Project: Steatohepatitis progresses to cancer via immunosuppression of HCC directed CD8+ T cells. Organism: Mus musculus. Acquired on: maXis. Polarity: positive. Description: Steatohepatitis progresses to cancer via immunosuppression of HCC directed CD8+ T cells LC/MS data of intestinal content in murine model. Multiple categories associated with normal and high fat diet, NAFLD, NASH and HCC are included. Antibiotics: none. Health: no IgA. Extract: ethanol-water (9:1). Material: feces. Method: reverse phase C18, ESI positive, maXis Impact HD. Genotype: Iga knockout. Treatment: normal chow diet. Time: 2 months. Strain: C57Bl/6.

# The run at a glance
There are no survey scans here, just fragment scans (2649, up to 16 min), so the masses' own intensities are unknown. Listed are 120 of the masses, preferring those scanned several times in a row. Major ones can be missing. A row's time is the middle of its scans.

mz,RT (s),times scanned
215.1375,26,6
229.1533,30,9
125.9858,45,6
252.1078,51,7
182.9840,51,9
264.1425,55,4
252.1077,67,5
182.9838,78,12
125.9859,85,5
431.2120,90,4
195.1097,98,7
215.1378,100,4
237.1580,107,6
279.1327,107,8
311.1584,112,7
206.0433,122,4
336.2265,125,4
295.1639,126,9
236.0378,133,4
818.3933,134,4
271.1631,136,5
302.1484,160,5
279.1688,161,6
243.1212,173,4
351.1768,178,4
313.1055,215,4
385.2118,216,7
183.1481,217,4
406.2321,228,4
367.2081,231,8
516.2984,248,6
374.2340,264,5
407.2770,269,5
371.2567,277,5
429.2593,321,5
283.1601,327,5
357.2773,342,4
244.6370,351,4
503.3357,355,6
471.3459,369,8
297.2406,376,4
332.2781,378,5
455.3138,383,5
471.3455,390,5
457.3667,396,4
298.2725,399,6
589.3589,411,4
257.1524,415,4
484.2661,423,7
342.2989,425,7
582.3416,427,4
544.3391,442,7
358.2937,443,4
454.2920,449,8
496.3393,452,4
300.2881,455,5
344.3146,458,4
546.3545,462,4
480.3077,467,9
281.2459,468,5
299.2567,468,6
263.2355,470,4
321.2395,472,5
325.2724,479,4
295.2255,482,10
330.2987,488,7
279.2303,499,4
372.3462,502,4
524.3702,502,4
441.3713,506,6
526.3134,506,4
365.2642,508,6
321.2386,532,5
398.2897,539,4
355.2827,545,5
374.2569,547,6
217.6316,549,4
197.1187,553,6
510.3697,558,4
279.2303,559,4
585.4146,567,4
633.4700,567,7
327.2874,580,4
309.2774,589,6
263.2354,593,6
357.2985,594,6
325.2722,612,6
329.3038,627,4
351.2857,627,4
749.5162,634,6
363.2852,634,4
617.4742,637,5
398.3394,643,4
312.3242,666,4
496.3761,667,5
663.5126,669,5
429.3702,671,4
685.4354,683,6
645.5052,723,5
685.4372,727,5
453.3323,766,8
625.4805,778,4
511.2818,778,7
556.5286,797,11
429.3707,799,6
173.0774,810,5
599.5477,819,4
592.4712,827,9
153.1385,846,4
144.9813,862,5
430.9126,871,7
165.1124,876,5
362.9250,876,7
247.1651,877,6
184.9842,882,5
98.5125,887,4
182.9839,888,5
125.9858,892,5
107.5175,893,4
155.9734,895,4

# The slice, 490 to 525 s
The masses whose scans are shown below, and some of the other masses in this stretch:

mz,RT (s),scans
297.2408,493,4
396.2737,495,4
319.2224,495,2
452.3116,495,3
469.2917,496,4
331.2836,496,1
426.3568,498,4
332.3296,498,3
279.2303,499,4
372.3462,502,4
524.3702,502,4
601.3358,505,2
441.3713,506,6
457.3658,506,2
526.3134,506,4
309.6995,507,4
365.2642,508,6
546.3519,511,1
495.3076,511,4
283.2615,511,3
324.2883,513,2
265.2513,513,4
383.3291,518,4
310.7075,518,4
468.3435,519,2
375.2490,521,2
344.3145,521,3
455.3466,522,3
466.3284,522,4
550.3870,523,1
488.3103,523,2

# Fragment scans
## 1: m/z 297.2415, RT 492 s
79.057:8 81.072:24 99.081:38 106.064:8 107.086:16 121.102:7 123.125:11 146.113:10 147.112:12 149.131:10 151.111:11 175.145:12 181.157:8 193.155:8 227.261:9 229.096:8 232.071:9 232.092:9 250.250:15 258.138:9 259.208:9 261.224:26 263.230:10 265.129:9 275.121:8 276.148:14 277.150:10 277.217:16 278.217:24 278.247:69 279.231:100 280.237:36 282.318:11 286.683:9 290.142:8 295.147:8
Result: Ion formula C18H33O3+; adduct and structure open.

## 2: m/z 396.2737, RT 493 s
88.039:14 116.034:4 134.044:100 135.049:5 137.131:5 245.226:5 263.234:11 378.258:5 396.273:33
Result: A weak lead: FA 18:2 amide of aspartic acid, C22H37NO5, [M+H]+.
Peak assignments:
  396.273: precursor
  378.258: C22H36NO4+
  263.234: C18H31O+
  245.226: C18H29+
  137.131: C10H17+
  134.044: C4H8NO4+
  116.034: C4H6NO3+
  88.039: C3H6NO2+

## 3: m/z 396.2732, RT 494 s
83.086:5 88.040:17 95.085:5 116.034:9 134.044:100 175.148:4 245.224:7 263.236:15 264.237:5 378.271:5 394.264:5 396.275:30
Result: A weak lead: FA 18:2 amide of aspartic acid, C22H37NO5, [M+H]+.
Peak assignments:
  396.275: precursor
  263.236: C18H31O+
  245.224: C18H29+
  175.148: C13H19+
  134.044: C4H8NO4+
  116.034: C4H6NO3+
  95.085: C7H11+
  88.040: C3H6NO2+
  83.086: C6H11+

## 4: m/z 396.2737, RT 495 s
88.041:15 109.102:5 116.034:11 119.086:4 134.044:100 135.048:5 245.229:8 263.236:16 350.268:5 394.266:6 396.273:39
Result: A weak lead: FA 18:2 amide of aspartic acid, C22H37NO5, [M+H]+.
Peak assignments:
  396.273: precursor
  350.268: C21H36NO3+
  263.236: C18H31O+
  134.044: C4H8NO4+
  119.086: C9H11+
  116.034: C4H6NO3+
  109.102: C8H13+

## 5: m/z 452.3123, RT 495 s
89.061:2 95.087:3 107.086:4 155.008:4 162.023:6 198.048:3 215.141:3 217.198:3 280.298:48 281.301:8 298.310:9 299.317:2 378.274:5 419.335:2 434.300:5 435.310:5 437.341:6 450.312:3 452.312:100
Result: Tentative composition C22H47NO6P+. Class: Glycerophospholipids.
Peak assignments:
  452.312: precursor
  434.300: C22H45NO5P+
  378.274: C19H41NO4P+
  298.310: C19H40NO+
  280.298: C19H38N+
  215.141: C15H19O+
  155.008: C3H8O5P+
  107.086: C8H11+
Structure candidates for C22H46NO6P [M+H]+, most likely first:
  CCCCCCCCCCCCCCC=COCC(COP(=O)(O)OCCN)OC: 19%
  something else: 81%

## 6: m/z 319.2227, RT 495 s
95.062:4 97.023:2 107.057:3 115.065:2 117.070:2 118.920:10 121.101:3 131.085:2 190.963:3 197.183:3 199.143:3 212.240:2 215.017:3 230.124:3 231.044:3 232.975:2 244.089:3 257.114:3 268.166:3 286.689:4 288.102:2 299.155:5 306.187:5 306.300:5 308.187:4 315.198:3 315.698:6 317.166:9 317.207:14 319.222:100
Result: Tentative composition C20H31O3+. This scan alone may not settle the call.

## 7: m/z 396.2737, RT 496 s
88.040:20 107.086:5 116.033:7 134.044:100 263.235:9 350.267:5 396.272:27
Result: A weak lead: FA 18:2 amide of aspartic acid, C22H37NO5, [M+H]+.
Peak assignments:
  396.272: precursor
  350.267: C21H36NO3+
  263.235: C18H31O+
  134.044: C4H8NO4+
  116.033: C4H6NO3+
  107.086: C8H11+
  88.040: C3H6NO2+

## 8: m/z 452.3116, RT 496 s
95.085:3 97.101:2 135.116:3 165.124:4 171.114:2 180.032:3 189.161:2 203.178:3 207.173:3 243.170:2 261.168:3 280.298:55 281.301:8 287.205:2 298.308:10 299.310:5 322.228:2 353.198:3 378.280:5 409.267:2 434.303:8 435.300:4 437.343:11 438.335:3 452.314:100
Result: Tentative composition C22H47NO6P+.
Peak assignments:
  452.314: precursor
  434.303: C22H45NO5P+
  409.267: C20H42O6P+
  298.308: C19H40NO+
  280.298: C19H38N+
  207.173: C14H23O+
  203.178: C15H23+
  189.161: C14H21+
  171.114: C13H15+
  135.116: C10H15+
  97.101: C7H13+
  95.085: C7H11+

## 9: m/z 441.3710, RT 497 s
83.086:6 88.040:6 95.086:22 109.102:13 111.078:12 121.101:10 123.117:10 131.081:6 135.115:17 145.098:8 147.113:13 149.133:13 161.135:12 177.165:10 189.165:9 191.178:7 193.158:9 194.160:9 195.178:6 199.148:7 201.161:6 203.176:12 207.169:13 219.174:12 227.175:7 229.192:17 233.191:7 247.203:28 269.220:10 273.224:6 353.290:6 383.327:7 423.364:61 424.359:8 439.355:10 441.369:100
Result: Ion formula C30H49O2+; adduct and structure open.
Peak assignments:
  441.369: precursor
  423.364: C30H47O+
  383.327: C27H43O+
  247.203: C17H27O+
  233.191: C16H25O+
  229.192: C17H25+
  219.174: C15H23O+
  201.161: C15H21+
  199.148: C15H19+
  193.158: C13H21O+
  191.178: C14H23+
  189.165: C14H21+
  149.133: C11H17+
  135.115: C10H15+
  123.117: C9H15+
  121.101: C9H13+
  111.078: C7H11O+
  109.102: C8H13+
  95.086: C7H11+
  83.086: C6H11+
Structure candidates for C30H48O2 [M+H]+, most likely first:
  Canophyllal, CC1C(=O)CCC2C1(C)CCC1C2(C)CCC2(C)C3CC(C)(C)CCC3(C=O)CCC12C: 7%
  Soyaspongenol C, CC1(C)C=CC2(C)CCC3(C)C(=CCC4C5(C)CCC(O)C(C)(CO)C5CCC43C)C2C1: 5%
  Karounidiol, CC1(CO)CCC2(C)CCC3(C)C4=CCC5C(C)(CCC(O)C5(C)C)C4=CCC3(C)C2C1: 4%
  something else: 84%

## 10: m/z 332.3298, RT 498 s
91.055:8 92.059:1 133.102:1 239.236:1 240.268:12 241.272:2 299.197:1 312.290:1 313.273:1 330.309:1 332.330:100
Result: [M]+ of C23H42N; a weak lead is Benzyl-dimethyl-tetradecylammonium, CCCCCCCCCCCCCC[N+](C)(C)Cc1ccccc1 or something close to it. This scan alone may not settle the call.
Peak assignments:
  332.330: precursor
  240.268: C16H34N+
  133.102: C10H13+
  91.055: C7H7+

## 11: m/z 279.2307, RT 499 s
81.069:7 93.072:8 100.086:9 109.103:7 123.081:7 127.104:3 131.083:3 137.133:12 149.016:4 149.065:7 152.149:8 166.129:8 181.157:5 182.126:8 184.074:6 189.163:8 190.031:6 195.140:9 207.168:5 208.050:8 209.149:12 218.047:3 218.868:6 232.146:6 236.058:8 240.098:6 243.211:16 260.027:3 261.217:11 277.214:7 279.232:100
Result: Mass differences fit 2 H2O to 243.211. Low-mass fragments fit 137.133 C10H17+, 123.081 C8H11O+.

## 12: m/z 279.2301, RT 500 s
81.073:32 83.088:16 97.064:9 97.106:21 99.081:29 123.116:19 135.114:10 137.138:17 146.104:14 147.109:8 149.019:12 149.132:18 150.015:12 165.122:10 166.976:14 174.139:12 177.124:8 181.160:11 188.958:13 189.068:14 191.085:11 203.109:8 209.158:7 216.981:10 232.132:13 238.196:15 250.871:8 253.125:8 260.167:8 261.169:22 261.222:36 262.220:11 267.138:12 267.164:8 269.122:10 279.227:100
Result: Tentative composition C18H31O2+. Much of the strong signal is not assigned to this ion.

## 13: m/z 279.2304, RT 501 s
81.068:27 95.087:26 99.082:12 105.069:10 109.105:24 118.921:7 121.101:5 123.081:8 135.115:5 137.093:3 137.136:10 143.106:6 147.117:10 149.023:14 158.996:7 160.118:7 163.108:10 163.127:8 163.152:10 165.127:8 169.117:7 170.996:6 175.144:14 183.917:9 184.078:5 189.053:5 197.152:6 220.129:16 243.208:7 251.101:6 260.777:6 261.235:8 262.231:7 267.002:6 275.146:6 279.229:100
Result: Ion formula C18H31O2+; adduct and structure open.

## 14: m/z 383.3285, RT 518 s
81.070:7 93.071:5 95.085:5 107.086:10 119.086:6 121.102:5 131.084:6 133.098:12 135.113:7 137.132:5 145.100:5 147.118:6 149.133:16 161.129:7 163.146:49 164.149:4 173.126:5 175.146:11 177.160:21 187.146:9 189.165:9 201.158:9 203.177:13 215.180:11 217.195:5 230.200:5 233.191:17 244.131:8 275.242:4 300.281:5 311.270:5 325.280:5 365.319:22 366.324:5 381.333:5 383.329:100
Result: Ion formula C27H43O+; adduct and structure open.
Peak assignments:
  383.329: precursor
  365.319: C27H41+
  311.270: C23H35+
  233.191: C16H25O+
  217.195: C16H25+
  215.180: C16H23+
  203.177: C15H23+
  187.146: C14H19+
  175.146: C13H19+
  163.146: C12H19+
  149.133: C11H17+
  145.100: C11H13+
  137.132: C10H17+
  131.084: C10H11+
  121.102: C9H13+
  119.086: C9H11+
  107.086: C8H11+
  95.085: C7H11+
  81.070: C6H9+

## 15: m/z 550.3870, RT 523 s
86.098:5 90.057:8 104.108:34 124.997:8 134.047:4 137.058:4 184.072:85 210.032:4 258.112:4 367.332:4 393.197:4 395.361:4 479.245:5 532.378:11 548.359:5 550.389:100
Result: Lipid LPC 20:1 (C28H56NO7P, [M+H]+); chains and positions are not fixed.
Peak assignments:
  550.389: precursor
  532.378: C28H55NO6P+
  367.332: C27H43+
  184.072: C5H15NO4P+
  137.058: C8H9O2+
  124.997: C2H6O4P+

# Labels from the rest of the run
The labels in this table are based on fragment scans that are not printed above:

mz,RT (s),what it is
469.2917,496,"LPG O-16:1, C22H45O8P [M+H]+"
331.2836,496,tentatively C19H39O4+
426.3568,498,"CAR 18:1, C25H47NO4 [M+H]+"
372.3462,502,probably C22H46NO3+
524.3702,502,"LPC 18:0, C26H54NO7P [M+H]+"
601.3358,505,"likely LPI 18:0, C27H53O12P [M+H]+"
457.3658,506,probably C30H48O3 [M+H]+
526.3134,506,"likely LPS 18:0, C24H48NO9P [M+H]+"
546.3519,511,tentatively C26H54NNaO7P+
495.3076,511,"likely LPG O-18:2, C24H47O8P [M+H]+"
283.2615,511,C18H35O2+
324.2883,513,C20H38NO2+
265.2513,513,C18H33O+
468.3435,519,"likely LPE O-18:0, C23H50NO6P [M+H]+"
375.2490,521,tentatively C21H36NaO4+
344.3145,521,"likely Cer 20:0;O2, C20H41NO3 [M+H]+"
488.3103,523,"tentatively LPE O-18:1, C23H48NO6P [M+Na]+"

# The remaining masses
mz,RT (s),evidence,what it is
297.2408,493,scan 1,probably C18H33O3+
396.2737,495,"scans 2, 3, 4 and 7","tentatively FA 18:2 amide of aspartic acid, C22H37NO5 [M+H]+"
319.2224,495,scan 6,tentatively C20H31O3+
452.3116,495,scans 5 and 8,tentatively C22H47NO6P+
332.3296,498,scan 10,"tentatively Benzyl-dimethyl-tetradecylammonium or an isomer, C23H42N [M]+, usually a lab contaminant"
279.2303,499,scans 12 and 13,tentatively C18H31O2+ (the spectrum may be mixed)
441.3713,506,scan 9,C30H49O2+
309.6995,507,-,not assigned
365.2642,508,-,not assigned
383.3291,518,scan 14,C27H43O+
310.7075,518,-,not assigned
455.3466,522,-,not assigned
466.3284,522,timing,probably [M+H]+ of the molecule that gives 488.3103 (tentatively LPE O-18:1)
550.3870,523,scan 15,"LPC 20:1, C28H56NO7P [M+H]+"

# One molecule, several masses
- At 523 s, 2 masses probably come from one molecule, tentatively LPE O-18:1 (C23H48NO6P): 488.3103 [M+Na]+ and 466.3284 [M+H]+.